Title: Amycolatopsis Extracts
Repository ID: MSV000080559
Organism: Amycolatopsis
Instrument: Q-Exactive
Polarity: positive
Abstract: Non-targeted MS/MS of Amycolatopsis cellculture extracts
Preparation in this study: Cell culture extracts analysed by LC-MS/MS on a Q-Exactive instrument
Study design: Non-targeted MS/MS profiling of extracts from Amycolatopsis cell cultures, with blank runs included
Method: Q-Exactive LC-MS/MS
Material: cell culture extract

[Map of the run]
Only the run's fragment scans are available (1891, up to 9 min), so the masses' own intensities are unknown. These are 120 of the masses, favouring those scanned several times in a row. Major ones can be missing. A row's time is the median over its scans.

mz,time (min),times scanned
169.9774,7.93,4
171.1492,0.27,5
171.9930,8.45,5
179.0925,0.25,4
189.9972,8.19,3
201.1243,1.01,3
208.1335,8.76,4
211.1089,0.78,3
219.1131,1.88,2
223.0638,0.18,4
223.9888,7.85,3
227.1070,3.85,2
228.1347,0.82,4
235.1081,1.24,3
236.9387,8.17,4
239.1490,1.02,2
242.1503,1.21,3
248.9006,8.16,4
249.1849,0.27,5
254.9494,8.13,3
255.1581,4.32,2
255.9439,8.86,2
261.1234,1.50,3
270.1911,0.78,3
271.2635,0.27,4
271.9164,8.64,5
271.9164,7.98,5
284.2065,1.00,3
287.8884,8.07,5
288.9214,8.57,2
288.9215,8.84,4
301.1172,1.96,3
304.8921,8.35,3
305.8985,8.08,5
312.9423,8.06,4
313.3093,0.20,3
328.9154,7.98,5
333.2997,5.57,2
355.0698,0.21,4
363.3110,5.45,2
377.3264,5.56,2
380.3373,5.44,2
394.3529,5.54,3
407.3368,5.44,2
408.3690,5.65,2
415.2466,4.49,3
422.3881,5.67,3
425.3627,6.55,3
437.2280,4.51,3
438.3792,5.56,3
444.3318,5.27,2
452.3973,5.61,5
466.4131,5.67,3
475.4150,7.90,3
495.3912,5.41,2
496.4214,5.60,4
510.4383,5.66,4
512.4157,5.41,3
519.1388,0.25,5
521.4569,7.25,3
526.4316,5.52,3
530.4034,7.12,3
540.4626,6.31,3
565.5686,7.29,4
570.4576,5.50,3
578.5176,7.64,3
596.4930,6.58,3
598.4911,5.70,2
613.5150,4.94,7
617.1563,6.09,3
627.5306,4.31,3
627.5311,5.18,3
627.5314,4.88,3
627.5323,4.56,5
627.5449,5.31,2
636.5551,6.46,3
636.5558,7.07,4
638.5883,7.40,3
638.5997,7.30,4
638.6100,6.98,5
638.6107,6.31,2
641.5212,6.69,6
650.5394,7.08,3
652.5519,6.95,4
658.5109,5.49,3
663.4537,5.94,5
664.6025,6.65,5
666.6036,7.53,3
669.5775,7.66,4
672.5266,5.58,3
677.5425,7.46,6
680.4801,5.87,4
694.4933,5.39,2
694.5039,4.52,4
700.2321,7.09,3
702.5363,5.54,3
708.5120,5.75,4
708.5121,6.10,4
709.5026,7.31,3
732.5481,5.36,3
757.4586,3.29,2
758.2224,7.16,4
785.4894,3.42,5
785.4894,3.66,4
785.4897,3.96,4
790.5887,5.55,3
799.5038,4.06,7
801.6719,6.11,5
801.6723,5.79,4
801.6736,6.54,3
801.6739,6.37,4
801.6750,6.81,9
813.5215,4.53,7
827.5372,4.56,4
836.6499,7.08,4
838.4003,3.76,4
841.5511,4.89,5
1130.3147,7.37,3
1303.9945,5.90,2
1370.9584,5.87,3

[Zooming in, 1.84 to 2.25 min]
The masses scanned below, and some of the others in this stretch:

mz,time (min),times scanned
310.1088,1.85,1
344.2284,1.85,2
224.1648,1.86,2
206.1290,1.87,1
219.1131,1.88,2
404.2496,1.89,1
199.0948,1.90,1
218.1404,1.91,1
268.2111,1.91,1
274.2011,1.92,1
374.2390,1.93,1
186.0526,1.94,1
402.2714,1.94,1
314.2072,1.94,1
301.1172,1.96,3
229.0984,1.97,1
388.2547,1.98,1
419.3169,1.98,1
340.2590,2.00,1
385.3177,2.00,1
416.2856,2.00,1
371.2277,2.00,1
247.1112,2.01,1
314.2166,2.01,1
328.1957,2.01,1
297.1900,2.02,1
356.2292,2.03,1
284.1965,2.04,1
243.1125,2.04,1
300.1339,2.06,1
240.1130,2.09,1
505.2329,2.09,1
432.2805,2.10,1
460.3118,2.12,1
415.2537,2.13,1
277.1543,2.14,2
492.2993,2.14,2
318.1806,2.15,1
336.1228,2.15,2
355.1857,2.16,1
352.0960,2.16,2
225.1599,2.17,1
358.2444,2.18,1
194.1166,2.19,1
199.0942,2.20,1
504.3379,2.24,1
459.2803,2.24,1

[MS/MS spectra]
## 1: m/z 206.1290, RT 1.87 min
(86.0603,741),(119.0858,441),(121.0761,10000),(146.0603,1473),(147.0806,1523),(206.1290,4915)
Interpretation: C11H16N3O+; most likely C11H15N3O as [M+H]+. No structure assigned. Confidence 0.77.
Fragment ions:
  m/z 86.0603 C4H8NO+
  m/z 119.0858 C9H11+ loss of C2H5N3O
  m/z 121.0761 C7H9N2+ loss of C4H7NO
  m/z 146.0603 C9H8NO+ loss of C2H8N2
  m/z 147.0806 C10H11O+ loss of CH5N3
  m/z 206.1290 precursor

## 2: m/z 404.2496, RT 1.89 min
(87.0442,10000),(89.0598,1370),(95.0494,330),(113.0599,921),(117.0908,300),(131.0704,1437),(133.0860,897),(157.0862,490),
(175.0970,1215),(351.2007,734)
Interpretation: Ion formula probably C16H38NO10+. Another ion of the same compound would help confirm this. Confidence 0.69.
Fragment ions:
  m/z 87.0442 C4H7O2+
  m/z 89.0598 C4H9O2+
  m/z 113.0599 C6H9O2+
  m/z 131.0704 C6H11O3+
  m/z 133.0860 C6H13O3+
  m/z 157.0862 C8H13O3+
  m/z 175.0970 C8H15O4+
  m/z 351.2007 C16H31O8+ loss of 2 H2O + NH3

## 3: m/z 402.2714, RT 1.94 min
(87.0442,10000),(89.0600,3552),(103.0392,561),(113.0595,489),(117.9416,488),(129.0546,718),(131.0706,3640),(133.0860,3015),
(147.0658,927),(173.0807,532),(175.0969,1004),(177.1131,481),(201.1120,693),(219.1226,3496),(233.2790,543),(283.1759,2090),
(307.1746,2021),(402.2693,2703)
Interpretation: C17H40NO9+; most likely C17H36O9 as [M+NH4]+. No structure assigned. Confidence 0.80. Likely class: Organooxygen compounds.
Fragment ions:
  m/z 87.0442 C4H7O2+
  m/z 89.0600 C4H9O2+
  m/z 103.0392 C4H7O3+
  m/z 113.0595 C6H9O2+
  m/z 129.0546 C6H9O3+
  m/z 131.0706 C6H11O3+
  m/z 133.0860 C6H13O3+
  m/z 147.0658 C6H11O4+
  m/z 173.0807 C8H13O4+
  m/z 175.0969 C8H15O4+
  m/z 177.1131 C8H17O4+
  m/z 201.1120 C10H17O4+
  m/z 219.1226 C10H19O5+
  m/z 283.1759 C12H27O7+
  m/z 307.1746 C14H27O7+
  m/z 402.2693 precursor
Possible structures for C17H36O9 [M+NH4]+ (probability):
  COCCOCCOCCOCCOCCOCCOCCOCCO: 28%
  something else: 72%

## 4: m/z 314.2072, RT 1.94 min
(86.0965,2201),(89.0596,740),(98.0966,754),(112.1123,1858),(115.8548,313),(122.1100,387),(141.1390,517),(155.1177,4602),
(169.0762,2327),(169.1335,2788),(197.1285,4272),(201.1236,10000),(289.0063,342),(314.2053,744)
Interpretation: Composition C15H28N3O4+; not identified further. Confidence 0.99. Likely class: Carboxylic acids and derivatives.
Fragment ions:
  m/z 86.0965 C5H12N+
  m/z 98.0966 C6H12N+
  m/z 112.1123 C7H14N+
  m/z 141.1390 C8H17N2+
  m/z 155.1177 C8H15N2O+
  m/z 169.0762 C11H9N2+
  m/z 169.1335 C9H17N2O+
  m/z 197.1285 C10H17N2O2+
  m/z 201.1236 C9H17N2O3+
  m/z 314.2053 precursor

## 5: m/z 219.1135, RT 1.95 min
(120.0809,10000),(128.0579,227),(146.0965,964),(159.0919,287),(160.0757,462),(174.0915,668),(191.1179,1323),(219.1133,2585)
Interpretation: C12H15N2O2+; most likely C12H14N2O2 as [M+H]+. No structure assigned. Confidence 0.89. Likely class: Carboxylic acids and derivatives.
Fragment ions:
  m/z 120.0809 C8H10N+ loss of C4H5NO2
  m/z 146.0965 C10H12N+ loss of C2H3NO2
  m/z 160.0757 C10H10NO+ loss of C2H5NO
  m/z 174.0915 C11H12NO+ loss of CH3NO
  m/z 191.1179 C11H15N2O+ loss of CO
  m/z 219.1133 precursor
Possible structures for C12H14N2O2 [M+H]+ (probability):
  Cyclo(L-Phe-Ala), CC1NC(=O)C(Cc2ccccc2)NC1=O: 31%
  something else: 69%

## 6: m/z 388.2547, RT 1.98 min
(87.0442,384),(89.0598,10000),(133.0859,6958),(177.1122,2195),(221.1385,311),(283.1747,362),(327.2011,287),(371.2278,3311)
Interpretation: Best structure, with high confidence: Octaethylene glycol, OCCOCCOCCOCCOCCOCCOCCOCCO (C16H34O9, [M+NH4]+). Confidence 0.92. Likely class: Organooxygen compounds.
Fragment ions:
  m/z 89.0598 C4H9O2+ (*CCOCCO)
  m/z 133.0859 C6H13O3+ (*CCOCCOCCO)
  m/z 177.1122 C8H17O4+ (*CCOCCOCCOCCO)
  m/z 371.2278 C16H35O9+ loss of NH3
Possible structures for C16H34O9 [M+NH4]+ (probability):
  Octaethylene glycol, OCCOCCOCCOCCOCCOCCOCCOCCO: 92%
  something else: 8%

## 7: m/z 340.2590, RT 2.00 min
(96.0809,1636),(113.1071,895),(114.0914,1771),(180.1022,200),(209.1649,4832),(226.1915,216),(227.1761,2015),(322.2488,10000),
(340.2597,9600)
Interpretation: Composition C18H34N3O3+; not identified further. Confidence 0.99. Likely class: Lactams.
Fragment ions:
  m/z 96.0809 C6H10N+
  m/z 113.1071 C6H13N2+
  m/z 114.0914 C6H12NO+
  m/z 209.1649 C12H21N2O+
  m/z 227.1761 C12H23N2O2+
  m/z 322.2488 C18H32N3O2+ loss of H2O
  m/z 340.2597 precursor

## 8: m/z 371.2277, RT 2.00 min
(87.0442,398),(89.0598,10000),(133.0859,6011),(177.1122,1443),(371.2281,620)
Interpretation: Appears at about the same time as scan 6, and together they fit one molecule, C16H34O9, as [M+NH4]+ there and [M+H]+ here. The ion is then C16H35O9+.
Fragment ions:
  m/z 89.0598 C4H9O2+
  m/z 133.0859 C6H13O3+
  m/z 177.1122 C8H17O4+
  m/z 371.2281 precursor

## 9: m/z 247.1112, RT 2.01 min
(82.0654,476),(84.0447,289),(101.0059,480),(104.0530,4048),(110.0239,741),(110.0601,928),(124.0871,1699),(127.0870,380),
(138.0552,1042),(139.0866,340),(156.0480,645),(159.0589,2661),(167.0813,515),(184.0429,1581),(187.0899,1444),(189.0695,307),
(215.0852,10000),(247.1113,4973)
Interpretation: Ion formula probably C10H19N2O3S+. Confidence 0.60.
Fragment ions:
  m/z 82.0654 C5H8N+
  m/z 101.0059 C4H5OS+
  m/z 104.0530 C4H10NS+
  m/z 110.0239 C5H4NO2+
  m/z 110.0601 C6H8NO+
  m/z 138.0552 C7H8NO2+
  m/z 156.0480 C7H10NOS+ loss of C3H9NO2
  m/z 159.0589 C6H11N2OS+ loss of C4H8O2
  m/z 167.0813 C8H11N2O2+
  m/z 184.0429 C8H10NO2S+
  m/z 187.0899 C8H15N2OS+ loss of C2H4O2
  m/z 215.0852 C9H15N2O2S+ loss of CH4O
  m/z 247.1113 precursor

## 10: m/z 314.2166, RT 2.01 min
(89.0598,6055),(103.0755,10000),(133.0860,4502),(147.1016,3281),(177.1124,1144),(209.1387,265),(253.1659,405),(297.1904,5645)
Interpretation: Likely hexaethylene glycol monomethyl ether, COCCOCCOCCOCCOCCOCCO (C13H28O7, [M+NH4]+). Confidence 0.80. Likely class: Organooxygen compounds.
Fragment ions:
  m/z 89.0598 C4H9O2+
  m/z 103.0755 C5H11O2+ (*CCOCCOC)
  m/z 133.0860 C6H13O3+
  m/z 147.1016 C7H15O3+ (*CCOCCOCCOC)
  m/z 253.1659 C11H25O6+ loss of C2H7NO
  m/z 297.1904 C13H29O7+ loss of NH3
Possible structures for C13H28O7 [M+NH4]+ (probability):
  hexaethylene glycol monomethyl ether, COCCOCCOCCOCCOCCOCCO: 80%
  something else: 20%

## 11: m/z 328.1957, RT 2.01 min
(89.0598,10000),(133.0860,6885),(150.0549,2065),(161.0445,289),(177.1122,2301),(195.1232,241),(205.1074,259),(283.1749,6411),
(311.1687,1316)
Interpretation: Composition C13H30NO8+; not identified further. Confidence 0.99. Likely class: Carboxylic acids and derivatives.
Fragment ions:
  m/z 89.0598 C4H9O2+
  m/z 133.0860 C6H13O3+
  m/z 150.0549 C8H8NO2+
  m/z 177.1122 C8H17O4+
  m/z 283.1749 C12H27O7+ loss of CH3NO
  m/z 311.1687 C13H27O8+ loss of NH3

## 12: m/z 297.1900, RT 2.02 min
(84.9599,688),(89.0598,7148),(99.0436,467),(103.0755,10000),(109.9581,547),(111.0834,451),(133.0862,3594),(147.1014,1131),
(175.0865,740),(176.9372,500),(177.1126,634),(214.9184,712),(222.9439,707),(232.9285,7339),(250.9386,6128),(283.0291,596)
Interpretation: Comes out with scan 10, and the two masses fit one molecule, C13H28O7, as [M+NH4]+ there and [M+H]+ here. So this ion is probably C13H29O7+.
Fragment ions:
  m/z 89.0598 C4H9O2+
  m/z 99.0436 C5H7O2+
  m/z 103.0755 C5H11O2+
  m/z 133.0862 C6H13O3+
  m/z 147.1014 C7H15O3+
  m/z 177.1126 C8H17O4+
Possible structures for C13H28O7 [M+H]+ (probability):
  hexaethylene glycol monomethyl ether, COCCOCCOCCOCCOCCOCCO: 49%
  OCCCOCCOCCOCCOCCOCCO: 15%
  CC(O)COCCOCCOCCOCCOCCO: 4%
  something else: 32%

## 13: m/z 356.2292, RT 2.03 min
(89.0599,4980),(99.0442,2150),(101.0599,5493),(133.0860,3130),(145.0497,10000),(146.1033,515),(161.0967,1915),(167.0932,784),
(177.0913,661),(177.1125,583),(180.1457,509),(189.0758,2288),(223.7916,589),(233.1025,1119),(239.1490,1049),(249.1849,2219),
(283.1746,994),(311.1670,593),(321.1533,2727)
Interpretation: C15H34NO8+; most likely C15H30O8 as [M+NH4]+. No structure assigned. Confidence 0.77.
Fragment ions:
  m/z 89.0599 C4H9O2+
  m/z 99.0442 C5H7O2+
  m/z 101.0599 C5H9O2+
  m/z 133.0860 C6H13O3+
  m/z 145.0497 C6H9O4+
  m/z 161.0967 C11H13O+
  m/z 177.0913 C11H13O2+
  m/z 177.1125 C8H17O4+
  m/z 189.0758 C8H13O5+
  m/z 239.1490 C10H23O6+
  m/z 283.1746 C12H27O7+ loss of C3H7NO
Possible structures for C15H30O8 [M+NH4]+ (probability):
  CCOC(=O)CCOCCOCCOCCOCCOCCO: 10%
  something else: 90%

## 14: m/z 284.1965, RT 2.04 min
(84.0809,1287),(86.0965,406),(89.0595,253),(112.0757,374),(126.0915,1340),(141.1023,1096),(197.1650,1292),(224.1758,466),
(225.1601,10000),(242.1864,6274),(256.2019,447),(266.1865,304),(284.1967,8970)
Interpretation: C14H26N3O3+; most likely C14H25N3O3 as [M+H]+. No structure assigned. Confidence 0.73.
Fragment ions:
  m/z 84.0809 C5H10N+
  m/z 86.0965 C5H12N+
  m/z 126.0915 C7H12NO+
  m/z 141.1023 C7H13N2O+
  m/z 197.1650 C11H21N2O+ loss of C3H5NO2
  m/z 224.1758 C12H22N3O+ loss of C2H4O2
  m/z 225.1601 C12H21N2O2+ loss of C2H5NO
  m/z 242.1864 C12H24N3O2+ loss of C2H2O
  m/z 256.2019 C13H26N3O2+ loss of CO
  m/z 284.1967 precursor
Possible structures for C14H25N3O3 [M+H]+ (probability):
  CC(=O)NCCCCC1NC(=O)C(CC(C)C)NC1=O (in silico): 13%
  something else: 87%

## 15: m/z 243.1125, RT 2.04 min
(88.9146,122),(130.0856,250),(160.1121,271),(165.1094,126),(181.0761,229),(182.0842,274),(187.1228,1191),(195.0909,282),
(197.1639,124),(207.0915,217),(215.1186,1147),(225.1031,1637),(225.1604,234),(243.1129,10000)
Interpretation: Composition C14H15N2O2+; not identified further. Confidence 0.97.
Fragment ions:
  m/z 160.1121 C11H14N+ loss of C3HNO2
  m/z 181.0761 C12H9N2+ loss of C2H6O2
  m/z 182.0842 C12H10N2+•
  m/z 187.1228 C12H15N2+ loss of C2O2
  m/z 195.0909 C13H11N2+ loss of CH4O2
  m/z 207.0915 C14H11N2+ loss of 2 H2O
  m/z 215.1186 C13H15N2O+ loss of CO
  m/z 225.1031 C14H13N2O+ loss of H2O
  m/z 243.1129 precursor
Possible structures for C14H14N2O2 [M+H]+ (probability):
  CC1CN(C=O)c2c(C=O)c3ccccc3n2C1: 19%
  Cordysinin E, OCC(O)Cc1nccc2c1[nH]c1ccccc12: 4%
  something else: 77%

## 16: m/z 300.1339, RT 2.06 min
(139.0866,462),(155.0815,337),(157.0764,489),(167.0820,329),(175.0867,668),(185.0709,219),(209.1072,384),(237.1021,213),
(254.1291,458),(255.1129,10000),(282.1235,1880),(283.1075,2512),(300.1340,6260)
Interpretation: Tentatively O=C1C2CC3(O)c4ccccc4NC3N2C(=O)C2CCCN12 or a related isomer (C16H17N3O3, [M+H]+). Confidence 0.51.
Fragment ions:
  m/z 139.0866 C7H11N2O+
  m/z 157.0764 C10H9N2+
  m/z 175.0867 C10H11N2O+
  m/z 254.1291 C15H16N3O+ loss of CH2O2
  m/z 255.1129 C15H15N2O2+ loss of CH3NO
  m/z 282.1235 C16H16N3O2+ loss of H2O
  m/z 283.1075 C16H15N2O3+ loss of NH3
  m/z 300.1340 precursor

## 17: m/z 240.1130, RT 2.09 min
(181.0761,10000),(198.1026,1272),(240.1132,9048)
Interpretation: C14H14N3O+; most likely C14H13N3O as [M+H]+. No structure assigned. Confidence 0.97.
Fragment ions:
  m/z 181.0761 C12H9N2+ loss of C2H5NO
  m/z 198.1026 C12H12N3+ loss of C2H2O
  m/z 240.1132 precursor
Possible structures for C14H13N3O [M+H]+ (probability):
  CC(=O)NCc1nccc2c1[nH]c1ccccc12 (in silico): 10%
  N-(4-quinoxalin-6-ylbut-3-ynyl)acetamide, CC(=O)NCCC#Cc1ccc2nccnc2c1: 5%
  N-(4-quinoxalin-2-ylbut-3-ynyl)acetamide, CC(=O)NCCC#Cc1cnc2ccccc2n1: 4%
  something else: 81%

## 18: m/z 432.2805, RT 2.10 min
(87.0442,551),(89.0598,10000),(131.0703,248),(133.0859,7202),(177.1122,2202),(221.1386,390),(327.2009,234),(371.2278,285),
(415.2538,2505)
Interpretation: Likely Nonaethylene glycol, OCCOCCOCCOCCOCCOCCOCCOCCOCCO (C18H38O10, [M+NH4]+). Confidence 0.88. Likely class: Organooxygen compounds.
Fragment ions:
  m/z 87.0442 C4H7O2+
  m/z 89.0598 C4H9O2+ (*CCOCCO)
  m/z 133.0859 C6H13O3+ (*CCOCCOCCO)
  m/z 177.1122 C8H17O4+ (*CCOCCOCCOCCO)
  m/z 415.2538 C18H39O10+ loss of NH3
Possible structures for C18H38O10 [M+NH4]+ (probability):
  Nonaethylene glycol, OCCOCCOCCOCCOCCOCCOCCOCCOCCO: 88%
  something else: 12%

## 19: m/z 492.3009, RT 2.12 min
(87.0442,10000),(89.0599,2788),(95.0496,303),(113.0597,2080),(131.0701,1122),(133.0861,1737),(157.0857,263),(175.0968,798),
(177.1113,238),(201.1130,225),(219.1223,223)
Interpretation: Tentatively OCCOCCOCCOCCOCCOOCCOCCOCCOCCOCCO or a related isomer (C20H42O12, [M+NH4]+). Confidence 0.52. Likely class: Organooxygen compounds.
Fragment ions:
  m/z 87.0442 C4H7O2+
  m/z 89.0599 C4H9O2+
  m/z 113.0597 C6H9O2+
  m/z 131.0701 C6H11O3+
  m/z 133.0861 C6H13O3+
  m/z 175.0968 C8H15O4+
Possible structures for C20H42O12 [M+NH4]+ (probability):
  OCCOCCOCCOCCOCCOOCCOCCOCCOCCOCCO: 20%
  something else: 80%

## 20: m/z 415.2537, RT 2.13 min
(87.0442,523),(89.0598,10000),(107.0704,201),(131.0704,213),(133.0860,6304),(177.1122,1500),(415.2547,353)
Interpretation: Appears at about the same time as scan 18, and the two masses fit one molecule, C18H38O10, as [M+NH4]+ there and [M+H]+ here. [M+H]+ of C18H38O10. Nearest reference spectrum Nonaethylene glycol, OCCOCCOCCOCCOCCOCCOCCOCCOCCO; the fit is partial, so an isomer is as likely. Class: Organic oxygen compounds > Organooxygen compounds.
Fragment ions:
  m/z 87.0442 C4H7O2+
  m/z 89.0598 C4H9O2+
  m/z 107.0704 C4H11O3+
  m/z 131.0704 C6H11O3+
  m/z 133.0860 C6H13O3+
  m/z 177.1122 C8H17O4+
  m/z 415.2547 precursor

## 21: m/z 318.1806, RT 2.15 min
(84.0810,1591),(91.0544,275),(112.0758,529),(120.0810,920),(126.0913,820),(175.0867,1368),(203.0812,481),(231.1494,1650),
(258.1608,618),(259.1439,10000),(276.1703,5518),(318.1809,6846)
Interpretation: C17H24N3O3+; most likely C17H23N3O3 as [M+H]+. No structure assigned. Confidence 0.96. Likely class: Carboxylic acids and derivatives.
Fragment ions:
  m/z 84.0810 C5H10N+
  m/z 112.0758 C6H10NO+
  m/z 120.0810 C8H10N+
  m/z 126.0913 C7H12NO+
  m/z 175.0867 C10H11N2O+
  m/z 203.0812 C11H11N2O2+
  m/z 231.1494 C14H19N2O+ loss of C3H5NO2
  m/z 258.1608 C15H20N3O+ loss of C2H4O2
  m/z 259.1439 C15H19N2O2+ loss of C2H5NO
  m/z 276.1703 C15H22N3O2+ loss of C2H2O
  m/z 318.1809 precursor
Possible structures for C17H23N3O3 [M+H]+ (probability):
  CC(=O)NCCCCC1NC(=O)C(Cc2ccccc2)NC1=O (in silico): 17%
  something else: 83%

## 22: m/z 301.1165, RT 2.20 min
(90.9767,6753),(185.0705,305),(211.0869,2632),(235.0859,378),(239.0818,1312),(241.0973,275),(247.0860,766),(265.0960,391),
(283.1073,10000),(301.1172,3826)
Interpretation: Ion formula probably C16H17N2O4+. May be an in-source fragment. Confidence 0.60.
Fragment ions:
  m/z 211.0869 C13H11N2O+ loss of C3H6O3
  m/z 239.0818 C14H11N2O2+ loss of C2H6O2
  m/z 247.0860 C16H11N2O+ loss of 3 H2O
  m/z 283.1073 C16H15N2O3+ loss of H2O
  m/z 301.1172 precursor

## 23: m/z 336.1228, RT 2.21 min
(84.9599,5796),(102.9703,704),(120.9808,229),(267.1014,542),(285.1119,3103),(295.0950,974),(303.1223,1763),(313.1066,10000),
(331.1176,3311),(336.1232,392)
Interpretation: Reads as calcium adduct ion (CaC14H22N3O4+). Confidence 0.66.

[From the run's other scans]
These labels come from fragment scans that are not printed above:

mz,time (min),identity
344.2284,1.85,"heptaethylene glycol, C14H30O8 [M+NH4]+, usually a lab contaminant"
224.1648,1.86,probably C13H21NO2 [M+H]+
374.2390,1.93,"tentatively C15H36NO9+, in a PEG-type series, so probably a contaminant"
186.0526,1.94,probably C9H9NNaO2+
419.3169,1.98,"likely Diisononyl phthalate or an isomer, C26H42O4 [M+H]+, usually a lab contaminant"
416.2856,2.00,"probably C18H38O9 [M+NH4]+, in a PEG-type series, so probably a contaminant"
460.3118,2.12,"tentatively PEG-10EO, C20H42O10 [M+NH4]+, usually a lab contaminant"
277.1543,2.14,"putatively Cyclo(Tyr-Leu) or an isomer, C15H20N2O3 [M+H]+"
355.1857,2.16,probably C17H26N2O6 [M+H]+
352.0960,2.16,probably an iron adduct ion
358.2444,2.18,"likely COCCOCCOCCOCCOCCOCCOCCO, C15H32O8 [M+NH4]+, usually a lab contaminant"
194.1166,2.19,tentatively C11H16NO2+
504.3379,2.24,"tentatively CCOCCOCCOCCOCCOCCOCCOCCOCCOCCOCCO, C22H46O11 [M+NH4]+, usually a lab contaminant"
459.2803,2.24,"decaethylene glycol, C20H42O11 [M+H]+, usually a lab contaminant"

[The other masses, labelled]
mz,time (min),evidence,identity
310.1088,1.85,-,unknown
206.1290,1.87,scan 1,probably C11H15N3O [M+H]+
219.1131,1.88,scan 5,probably C12H14N2O2 [M+H]+
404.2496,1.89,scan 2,tentatively C16H38NO10+
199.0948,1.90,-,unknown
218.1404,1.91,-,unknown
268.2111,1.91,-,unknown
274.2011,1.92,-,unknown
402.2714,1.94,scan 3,probably C17H36O9 [M+NH4]+
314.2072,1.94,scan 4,C15H28N3O4+
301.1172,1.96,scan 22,tentatively C16H17N2O4+
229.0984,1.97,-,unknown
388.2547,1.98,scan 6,"Octaethylene glycol, C16H34O9 [M+NH4]+, usually a lab contaminant"
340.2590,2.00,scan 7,C18H34N3O3+
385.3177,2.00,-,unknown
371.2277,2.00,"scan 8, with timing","probably [M+H]+ of the molecule that gives 388.2547 (Octaethylene glycol), usually a lab contaminant"
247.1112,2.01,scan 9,tentatively C10H19N2O3S+
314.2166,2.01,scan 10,"likely hexaethylene glycol monomethyl ether, C13H28O7 [M+NH4]+, usually a lab contaminant"
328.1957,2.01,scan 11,"C13H30NO8+, in a PEG-type series, so probably a contaminant"
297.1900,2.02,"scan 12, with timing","probably [M+H]+ of the molecule that gives 314.2166 (likely hexaethylene glycol monomethyl ether), usually a lab contaminant"
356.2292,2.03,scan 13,probably C15H30O8 [M+NH4]+
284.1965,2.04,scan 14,probably C14H25N3O3 [M+H]+
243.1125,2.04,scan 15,C14H15N2O2+
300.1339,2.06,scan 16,"tentatively O=C1C2CC3(O)c4ccccc4NC3N2C(=O)C2CCCN12 or an isomer, C16H17N3O3 [M+H]+"
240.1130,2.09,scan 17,probably C14H13N3O [M+H]+
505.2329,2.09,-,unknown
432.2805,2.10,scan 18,"likely Nonaethylene glycol, C18H38O10 [M+NH4]+, usually a lab contaminant"
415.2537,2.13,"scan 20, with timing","probably [M+H]+ of the molecule that gives 432.2805 (likely Nonaethylene glycol), usually a lab contaminant"
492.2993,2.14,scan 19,"tentatively OCCOCCOCCOCCOCCOOCCOCCOCCOCCOCCO or an isomer, C20H42O12 [M+NH4]+, usually a lab contaminant"
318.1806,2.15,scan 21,probably C17H23N3O3 [M+H]+
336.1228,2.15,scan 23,probably a calcium adduct ion
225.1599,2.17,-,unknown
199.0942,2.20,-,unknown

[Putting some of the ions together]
- At 1.98 min, 2 masses probably come from one molecule, Octaethylene glycol (C16H34O9), usually a lab contaminant: 388.2547 [M+NH4]+ and 371.2277 [M+H]+.
- At 2.01 min, 2 masses probably come from one molecule, likely hexaethylene glycol monomethyl ether (C13H28O7), usually a lab contaminant: 314.2166 [M+NH4]+ and 297.1900 [M+H]+.
- At 2.10 min, 2 masses probably come from one molecule, likely Nonaethylene glycol (C18H38O10), usually a lab contaminant: 432.2805 [M+NH4]+ and 415.2537 [M+H]+.